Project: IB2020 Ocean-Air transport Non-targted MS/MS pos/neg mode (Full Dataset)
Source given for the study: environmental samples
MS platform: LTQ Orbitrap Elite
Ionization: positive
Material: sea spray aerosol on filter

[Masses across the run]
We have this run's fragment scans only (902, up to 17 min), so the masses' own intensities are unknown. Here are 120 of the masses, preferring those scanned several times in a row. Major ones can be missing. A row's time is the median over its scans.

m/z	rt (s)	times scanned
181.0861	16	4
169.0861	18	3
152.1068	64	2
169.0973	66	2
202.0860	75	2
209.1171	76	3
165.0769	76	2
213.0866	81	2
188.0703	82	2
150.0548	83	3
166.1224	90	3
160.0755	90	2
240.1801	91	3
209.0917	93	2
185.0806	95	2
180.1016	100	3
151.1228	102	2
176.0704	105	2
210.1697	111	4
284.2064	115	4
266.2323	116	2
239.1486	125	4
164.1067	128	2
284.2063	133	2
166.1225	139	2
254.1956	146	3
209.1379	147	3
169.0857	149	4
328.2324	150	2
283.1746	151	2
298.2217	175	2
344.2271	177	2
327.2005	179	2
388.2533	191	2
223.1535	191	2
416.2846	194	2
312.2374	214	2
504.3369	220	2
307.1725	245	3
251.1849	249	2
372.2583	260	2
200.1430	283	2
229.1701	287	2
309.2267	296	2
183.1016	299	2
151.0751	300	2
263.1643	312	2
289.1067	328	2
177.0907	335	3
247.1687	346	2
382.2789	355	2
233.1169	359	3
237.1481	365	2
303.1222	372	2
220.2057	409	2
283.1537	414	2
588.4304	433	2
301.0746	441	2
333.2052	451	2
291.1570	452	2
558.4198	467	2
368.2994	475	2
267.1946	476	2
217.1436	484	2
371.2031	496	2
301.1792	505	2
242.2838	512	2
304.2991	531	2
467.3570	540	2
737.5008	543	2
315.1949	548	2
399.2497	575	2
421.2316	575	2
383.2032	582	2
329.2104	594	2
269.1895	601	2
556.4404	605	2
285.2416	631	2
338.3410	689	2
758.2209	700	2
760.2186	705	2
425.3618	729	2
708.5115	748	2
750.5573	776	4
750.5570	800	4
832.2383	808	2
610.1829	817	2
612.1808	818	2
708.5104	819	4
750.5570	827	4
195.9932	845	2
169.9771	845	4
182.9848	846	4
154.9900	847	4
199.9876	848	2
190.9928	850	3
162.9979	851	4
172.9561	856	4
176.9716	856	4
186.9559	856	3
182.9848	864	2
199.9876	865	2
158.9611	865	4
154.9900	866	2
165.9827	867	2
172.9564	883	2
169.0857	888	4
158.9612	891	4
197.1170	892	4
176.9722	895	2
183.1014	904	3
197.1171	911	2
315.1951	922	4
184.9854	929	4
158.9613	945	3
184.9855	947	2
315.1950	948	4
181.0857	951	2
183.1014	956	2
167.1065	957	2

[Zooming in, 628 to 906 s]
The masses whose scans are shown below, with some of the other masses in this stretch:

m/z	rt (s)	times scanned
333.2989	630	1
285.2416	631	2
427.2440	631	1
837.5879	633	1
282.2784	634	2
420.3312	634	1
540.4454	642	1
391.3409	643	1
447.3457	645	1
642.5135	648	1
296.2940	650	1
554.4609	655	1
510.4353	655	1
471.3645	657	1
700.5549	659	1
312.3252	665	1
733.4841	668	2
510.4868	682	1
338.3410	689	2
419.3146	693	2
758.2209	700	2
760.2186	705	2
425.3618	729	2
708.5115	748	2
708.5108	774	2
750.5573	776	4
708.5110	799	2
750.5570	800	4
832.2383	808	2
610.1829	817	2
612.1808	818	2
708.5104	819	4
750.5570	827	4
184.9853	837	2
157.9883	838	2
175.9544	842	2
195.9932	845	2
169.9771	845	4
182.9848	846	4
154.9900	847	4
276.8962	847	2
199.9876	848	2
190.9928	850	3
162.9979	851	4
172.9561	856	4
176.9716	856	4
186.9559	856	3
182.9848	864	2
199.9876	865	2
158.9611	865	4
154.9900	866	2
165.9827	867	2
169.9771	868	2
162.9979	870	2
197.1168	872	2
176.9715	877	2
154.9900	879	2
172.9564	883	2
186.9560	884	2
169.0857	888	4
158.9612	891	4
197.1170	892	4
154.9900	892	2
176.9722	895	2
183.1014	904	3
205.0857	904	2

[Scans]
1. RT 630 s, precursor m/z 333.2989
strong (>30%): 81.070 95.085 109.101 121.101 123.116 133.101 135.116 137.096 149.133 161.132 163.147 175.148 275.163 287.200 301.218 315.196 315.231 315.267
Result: Likely formula C19H40O4 ([M+H]+, ion C19H41O4+). A better scan would help confirm this. (p = 0.88).
Annotated peaks:
175.148 = C13H19+
163.147 = C12H19+
161.132 = C12H17+
149.133 = C11H17+
137.096 = C9H13O+
135.116 = C10H15+
133.101 = C10H13+
123.116 = C9H15+
121.101 = C9H13+
109.101 = C8H13+
95.085 = C7H11+
81.070 = C6H9+
Candidates for C19H40O4 [M+H]+, with the chance of each:
2-[2-(2-tridecoxyethoxy)ethoxy]ethanol, CCCCCCCCCCCCCOCCOCCOCCO 21%
other 79%

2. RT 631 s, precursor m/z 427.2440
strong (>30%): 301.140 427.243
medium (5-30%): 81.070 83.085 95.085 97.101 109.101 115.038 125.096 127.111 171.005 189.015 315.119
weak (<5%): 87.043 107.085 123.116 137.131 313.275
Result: Likely formula C24H36O5 ([M+Na]+, ion C24H36NaO5+). (p = 0.76).
Annotated peaks:
427.243 = C24H36NaO5+ precursor
315.119 = C16H20NaO5+ loss of C8H16
301.140 = C16H22NaO4+ loss of C8H14O
189.015 = C8H6NaO4+
137.131 = C10H17+
127.111 = C8H15O+
125.096 = C8H13O+
123.116 = C9H15+
115.038 = C5H7O3+
109.101 = C8H13+
107.085 = C8H11+
97.101 = C7H13+
95.085 = C7H11+
87.043 = C4H7O2+
83.085 = C6H11+
81.070 = C6H9+
Candidates for C24H36O5 [M+Na]+, with the chance of each:
2-O-octanoyl 1-O-octyl benzene-1,2-dicarboxylate, CCCCCCCCOC(=O)c1ccccc1C(=O)OC(=O)CCCCCCC 38%
other 62%

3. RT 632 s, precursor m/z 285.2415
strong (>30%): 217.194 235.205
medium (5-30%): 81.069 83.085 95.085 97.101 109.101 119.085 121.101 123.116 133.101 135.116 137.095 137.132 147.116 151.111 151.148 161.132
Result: Composition C17H33O3+; not identified further. (p = 1.00).
Annotated peaks:
235.205 = C16H27O+
217.194 = C16H25+
151.148 = C11H19+ loss of C6H14O3
151.111 = C10H15O+
147.116 = C11H15+
137.132 = C10H17+ loss of C7H16O3
137.095 = C9H13O+
135.116 = C10H15+
133.101 = C10H13+
123.116 = C9H15+ loss of C8H18O3
121.101 = C9H13+
119.085 = C9H11+
109.101 = C8H13+ loss of C9H20O3
97.101 = C7H13+ loss of C10H20O3
95.085 = C7H11+ loss of C10H22O3
83.085 = C6H11+
81.069 = C6H9+

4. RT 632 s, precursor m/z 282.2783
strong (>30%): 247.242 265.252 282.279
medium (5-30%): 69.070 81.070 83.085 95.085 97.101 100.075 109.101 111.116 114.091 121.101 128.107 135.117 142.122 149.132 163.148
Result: A weak lead: FA 18:1 amide, C18H35NO, [M+H]+. (p = 0.51).
Annotated peaks:
282.279 = C18H36NO+ precursor
265.252 = C18H33O+ loss of NH3
247.242 = C18H31+ loss of H2O + NH3
149.132 = C11H17+
142.122 = C8H16NO+ loss of C10H20
135.117 = C10H15+
128.107 = C7H14NO+ loss of C11H22
121.101 = C9H13+
114.091 = C6H12NO+ loss of C12H24
111.116 = C8H15+ loss of C10H21NO
109.101 = C8H13+ loss of C10H23NO
100.075 = C5H10NO+ loss of C13H26
97.101 = C7H13+ loss of C11H23NO
95.085 = C7H11+ loss of C11H25NO
83.085 = C6H11+ loss of C12H25NO
81.070 = C6H9+
69.070 = C5H9+

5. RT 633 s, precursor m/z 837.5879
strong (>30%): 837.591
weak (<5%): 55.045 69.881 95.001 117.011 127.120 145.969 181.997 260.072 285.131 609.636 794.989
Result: Tentative composition C42H86NaO14+. This ion alone may not settle the call.

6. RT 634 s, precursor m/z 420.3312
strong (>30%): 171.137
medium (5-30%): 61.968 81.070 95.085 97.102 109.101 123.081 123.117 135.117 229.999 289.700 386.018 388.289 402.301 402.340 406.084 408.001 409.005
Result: Tentative composition C22H46NO6+. (p = 0.57).
Annotated peaks:
171.137 = C10H19O2+
135.117 = C10H15+
123.117 = C9H15+
123.081 = C8H11O+
109.101 = C8H13+
97.102 = C7H13+
95.085 = C7H11+
81.070 = C6H9+

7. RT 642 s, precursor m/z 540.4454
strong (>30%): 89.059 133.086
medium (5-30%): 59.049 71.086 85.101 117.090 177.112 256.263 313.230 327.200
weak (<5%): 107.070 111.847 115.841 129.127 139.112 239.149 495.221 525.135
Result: Tentatively CCCCCCCCCCCCCCOCCOCCOCCOCCOCCOCCOCCO or a related isomer (C28H58O8, [M+NH4]+). (p = 0.57). Class: Organooxygen compounds.
Annotated peaks:
327.200 = C14H31O8+
256.263 = C16H34NO+
139.112 = C9H15O+
129.127 = C8H17O+
117.090 = C6H13O2+
107.070 = C4H11O3+
85.101 = C6H13+
71.086 = C5H11+
59.049 = C3H7O+

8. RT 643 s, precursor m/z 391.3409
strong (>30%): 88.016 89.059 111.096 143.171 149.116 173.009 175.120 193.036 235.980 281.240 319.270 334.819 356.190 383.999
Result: Composition C22H47O5+; not identified further. A better scan would help confirm this.

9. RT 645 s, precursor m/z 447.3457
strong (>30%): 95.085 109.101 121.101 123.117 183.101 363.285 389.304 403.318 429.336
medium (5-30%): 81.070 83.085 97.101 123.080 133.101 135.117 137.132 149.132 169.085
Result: Composition C28H47O4+; not identified further. (p = 0.99).
Annotated peaks:
429.336 = C28H45O3+ loss of H2O
389.304 = C25H41O3+ loss of C3H6O
183.101 = C10H15O3+
169.085 = C9H13O3+
149.132 = C11H17+
137.132 = C10H17+
135.117 = C10H15+
133.101 = C10H13+
123.117 = C9H15+
123.080 = C8H11O+
121.101 = C9H13+
109.101 = C8H13+
97.101 = C7H13+
95.085 = C7H11+
83.085 = C6H11+
81.070 = C6H9+

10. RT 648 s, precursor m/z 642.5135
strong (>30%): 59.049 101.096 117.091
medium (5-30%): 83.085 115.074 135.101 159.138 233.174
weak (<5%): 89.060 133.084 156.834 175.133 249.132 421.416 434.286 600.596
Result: Likely formula C33H68O10 ([M+NH4]+, ion C33H72NO10+). (p = 0.79).
Annotated peaks:
233.174 = C12H25O4+
159.138 = C9H19O2+
135.101 = C6H15O3+
117.091 = C6H13O2+
115.074 = C6H11O2+
101.096 = C6H13O+
83.085 = C6H11+
59.049 = C3H7O+

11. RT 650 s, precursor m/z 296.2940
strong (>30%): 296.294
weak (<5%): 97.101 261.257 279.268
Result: Composition C19H38NO+; not identified further. (p = 0.98).
Annotated peaks:
296.294 = C19H38NO+ precursor
279.268 = C19H35O+ loss of NH3
261.257 = C19H33+ loss of H2O + NH3
97.101 = C7H13+ loss of C12H25NO

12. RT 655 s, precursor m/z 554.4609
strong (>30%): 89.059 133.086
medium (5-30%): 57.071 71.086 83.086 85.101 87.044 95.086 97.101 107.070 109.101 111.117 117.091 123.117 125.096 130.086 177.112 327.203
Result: Tentatively CCCCCCCCCCCCCCCOCCOCCOCCOCCOCCOCCOCCO or a related isomer (C29H60O8, [M+NH4]+). (p = 0.63). Class: Organooxygen compounds.
Annotated peaks:
125.096 = C8H13O+
123.117 = C9H15+
117.091 = C6H13O2+
111.117 = C8H15+
109.101 = C8H13+
107.070 = C4H11O3+
97.101 = C7H13+
95.086 = C7H11+
87.044 = C4H7O2+
85.101 = C6H13+
83.086 = C6H11+
71.086 = C5H11+

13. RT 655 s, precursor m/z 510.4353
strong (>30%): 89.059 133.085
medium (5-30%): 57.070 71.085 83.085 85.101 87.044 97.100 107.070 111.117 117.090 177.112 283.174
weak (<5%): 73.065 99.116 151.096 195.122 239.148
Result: Tentatively CCCCCCCCCCCCCCCOCCOCCOCCOCCOCCOCCO or a related isomer (C27H56O7, [M+NH4]+). (p = 0.62). Class: Organooxygen compounds.
Annotated peaks:
283.174 = C12H27O7+
239.148 = C10H23O6+
195.122 = C8H19O5+
151.096 = C6H15O4+
117.090 = C6H13O2+
111.117 = C8H15+
107.070 = C4H11O3+
99.116 = C7H15+
97.100 = C7H13+
87.044 = C4H7O2+
85.101 = C6H13+
83.085 = C6H11+
73.065 = C4H9O+
71.085 = C5H11+
57.070 = C4H9+

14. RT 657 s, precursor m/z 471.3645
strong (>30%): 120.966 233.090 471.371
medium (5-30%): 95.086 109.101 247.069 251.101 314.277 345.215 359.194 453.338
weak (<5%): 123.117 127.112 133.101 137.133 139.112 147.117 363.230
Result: By mass alone: 147.117 C11H15+, 127.112 C8H15O+, 123.117 C9H15+, 109.101 C8H13+, 95.086 C7H11+.

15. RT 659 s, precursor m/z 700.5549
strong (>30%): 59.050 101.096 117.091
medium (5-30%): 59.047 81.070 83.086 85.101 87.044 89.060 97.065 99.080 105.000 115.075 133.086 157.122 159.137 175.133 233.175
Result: Likely formula C36H74O11 ([M+NH4]+, ion C36H78NO11+). (p = 0.82). Class: Organooxygen compounds.
Annotated peaks:
233.175 = C12H25O4+
175.133 = C9H19O3+
159.137 = C9H19O2+
157.122 = C9H17O2+
133.086 = C6H13O3+
117.091 = C6H13O2+
115.075 = C6H11O2+
101.096 = C6H13O+
99.080 = C6H11O+
97.065 = C6H9O+
89.060 = C4H9O2+
87.044 = C4H7O2+
85.101 = C6H13+
83.086 = C6H11+
81.070 = C6H9+
59.050 = C3H7O+

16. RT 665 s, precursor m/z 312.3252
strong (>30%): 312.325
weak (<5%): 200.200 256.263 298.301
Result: Likely formula C20H41NO ([M+H]+, ion C20H42NO+). (p = 0.74).
Annotated peaks:
312.325 = C20H42NO+ precursor
256.263 = C16H34NO+ loss of C4H8
200.200 = C12H26NO+ loss of C8H16

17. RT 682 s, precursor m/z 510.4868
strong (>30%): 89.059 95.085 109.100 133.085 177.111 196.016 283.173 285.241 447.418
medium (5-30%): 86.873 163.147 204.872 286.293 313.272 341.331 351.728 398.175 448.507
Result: Tentative composition C32H64NO3+. (p = 0.79).
Annotated peaks:
447.418 = C30H55O2+
313.272 = C19H37O3+ loss of C13H27N
285.241 = C17H33O3+
163.147 = C12H19+
109.100 = C8H13+
95.085 = C7H11+

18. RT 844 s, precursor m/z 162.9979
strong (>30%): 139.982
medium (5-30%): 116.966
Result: Likely inorganic or metal-containing ion. A better scan would help confirm this. (p = 0.78)

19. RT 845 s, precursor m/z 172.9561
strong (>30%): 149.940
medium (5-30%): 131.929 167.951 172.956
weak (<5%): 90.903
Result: Likely inorganic or metal-containing ion. (p = 0.80)

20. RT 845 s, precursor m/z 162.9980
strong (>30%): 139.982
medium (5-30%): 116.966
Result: Likely inorganic or metal-containing ion. A better scan would help confirm this. (p = 0.78)

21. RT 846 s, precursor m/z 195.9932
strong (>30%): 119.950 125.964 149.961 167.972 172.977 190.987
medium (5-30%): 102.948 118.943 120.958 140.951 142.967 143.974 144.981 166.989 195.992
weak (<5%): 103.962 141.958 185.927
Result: Likely inorganic or metal-containing ion. (p = 0.80)

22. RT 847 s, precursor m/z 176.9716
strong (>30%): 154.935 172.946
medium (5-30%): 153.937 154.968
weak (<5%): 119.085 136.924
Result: Likely inorganic or metal-containing ion. (p = 0.80)

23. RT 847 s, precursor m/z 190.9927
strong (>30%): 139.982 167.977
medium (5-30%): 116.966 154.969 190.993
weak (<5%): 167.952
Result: Likely inorganic or metal-containing ion. (p = 0.80)

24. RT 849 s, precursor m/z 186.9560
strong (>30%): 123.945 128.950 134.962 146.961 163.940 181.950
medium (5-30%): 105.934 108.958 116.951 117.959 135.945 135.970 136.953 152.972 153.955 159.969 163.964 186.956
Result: Likely inorganic or metal-containing ion. (p = 0.80)

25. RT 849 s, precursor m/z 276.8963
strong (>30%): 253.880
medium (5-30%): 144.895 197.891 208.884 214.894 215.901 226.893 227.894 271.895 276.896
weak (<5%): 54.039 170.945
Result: Likely inorganic or metal-containing ion. (p = 0.80)

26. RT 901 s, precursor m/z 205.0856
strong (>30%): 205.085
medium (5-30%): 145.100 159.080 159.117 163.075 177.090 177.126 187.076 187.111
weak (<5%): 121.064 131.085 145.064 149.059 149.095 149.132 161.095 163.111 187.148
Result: Composition C12H13O3+; not identified further. (p = 0.98).
Annotated peaks:
205.085 = C12H13O3+ precursor
187.076 = C12H11O2+ loss of H2O
177.090 = C11H13O2+ loss of CO
163.075 = C10H11O2+ loss of C2H2O
161.095 = C11H13O+ loss of CO2
159.080 = C11H11O+ loss of CH2O2
149.095 = C10H13O+ loss of C2O2
149.059 = C9H9O2+ loss of C3H4O
145.064 = C10H9O+ loss of C2H4O2
131.085 = C10H11+ loss of C2H2O3
121.064 = C8H9O+ loss of C4H4O2

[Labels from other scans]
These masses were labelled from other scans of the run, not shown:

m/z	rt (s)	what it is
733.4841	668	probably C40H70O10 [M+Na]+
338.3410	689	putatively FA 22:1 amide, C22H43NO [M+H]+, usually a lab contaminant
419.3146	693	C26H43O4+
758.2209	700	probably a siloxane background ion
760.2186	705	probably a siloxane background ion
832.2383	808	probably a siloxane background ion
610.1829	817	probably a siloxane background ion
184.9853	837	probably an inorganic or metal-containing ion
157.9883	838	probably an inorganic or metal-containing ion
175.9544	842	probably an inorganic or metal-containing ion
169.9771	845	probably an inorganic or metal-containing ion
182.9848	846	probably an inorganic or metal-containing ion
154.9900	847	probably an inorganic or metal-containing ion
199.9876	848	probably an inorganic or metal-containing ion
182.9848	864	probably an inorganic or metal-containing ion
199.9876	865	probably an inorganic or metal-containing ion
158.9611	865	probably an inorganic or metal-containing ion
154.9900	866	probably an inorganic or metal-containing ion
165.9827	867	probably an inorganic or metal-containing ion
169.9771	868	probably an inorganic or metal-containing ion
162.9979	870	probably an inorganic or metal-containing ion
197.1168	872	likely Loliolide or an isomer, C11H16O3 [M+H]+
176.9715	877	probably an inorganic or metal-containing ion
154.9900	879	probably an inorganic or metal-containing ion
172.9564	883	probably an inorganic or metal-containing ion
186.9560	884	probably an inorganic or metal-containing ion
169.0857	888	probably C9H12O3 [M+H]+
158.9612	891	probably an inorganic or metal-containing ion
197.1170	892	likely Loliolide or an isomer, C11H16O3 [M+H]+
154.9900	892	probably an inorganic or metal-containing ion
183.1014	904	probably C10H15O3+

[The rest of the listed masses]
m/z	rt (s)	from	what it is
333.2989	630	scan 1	probably C19H40O4 [M+H]+
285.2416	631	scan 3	C17H33O3+
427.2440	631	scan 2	probably C24H36O5 [M+Na]+
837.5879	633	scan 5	tentatively C42H86NaO14+
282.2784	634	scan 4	tentatively FA 18:1 amide, C18H35NO [M+H]+, usually a lab contaminant
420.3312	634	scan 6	tentatively C22H46NO6+
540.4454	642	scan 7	tentatively CCCCCCCCCCCCCCOCCOCCOCCOCCOCCOCCOCCO or an isomer, C28H58O8 [M+NH4]+, usually a lab contaminant
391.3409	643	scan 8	probably C22H47O5+
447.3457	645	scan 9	C28H47O4+
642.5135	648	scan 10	probably C33H68O10 [M+NH4]+
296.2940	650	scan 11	C19H38NO+
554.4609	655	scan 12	tentatively CCCCCCCCCCCCCCCOCCOCCOCCOCCOCCOCCOCCO or an isomer, C29H60O8 [M+NH4]+, usually a lab contaminant
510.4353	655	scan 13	tentatively CCCCCCCCCCCCCCCOCCOCCOCCOCCOCCOCCO or an isomer, C27H56O7 [M+NH4]+, usually a lab contaminant
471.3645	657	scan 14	unknown
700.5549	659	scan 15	probably C36H74O11 [M+NH4]+
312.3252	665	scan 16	probably C20H41NO [M+H]+
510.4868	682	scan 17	tentatively C32H64NO3+
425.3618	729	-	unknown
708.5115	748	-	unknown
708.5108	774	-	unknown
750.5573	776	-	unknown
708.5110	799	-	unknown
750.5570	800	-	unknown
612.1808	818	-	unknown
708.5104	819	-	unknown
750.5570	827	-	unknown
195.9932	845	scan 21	probably an inorganic or metal-containing ion
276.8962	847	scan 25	probably an inorganic or metal-containing ion
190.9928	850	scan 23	probably an inorganic or metal-containing ion
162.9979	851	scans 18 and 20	probably an inorganic or metal-containing ion
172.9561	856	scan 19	probably an inorganic or metal-containing ion
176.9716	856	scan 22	probably an inorganic or metal-containing ion
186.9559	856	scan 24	probably an inorganic or metal-containing ion
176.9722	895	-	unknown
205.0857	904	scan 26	C12H13O3+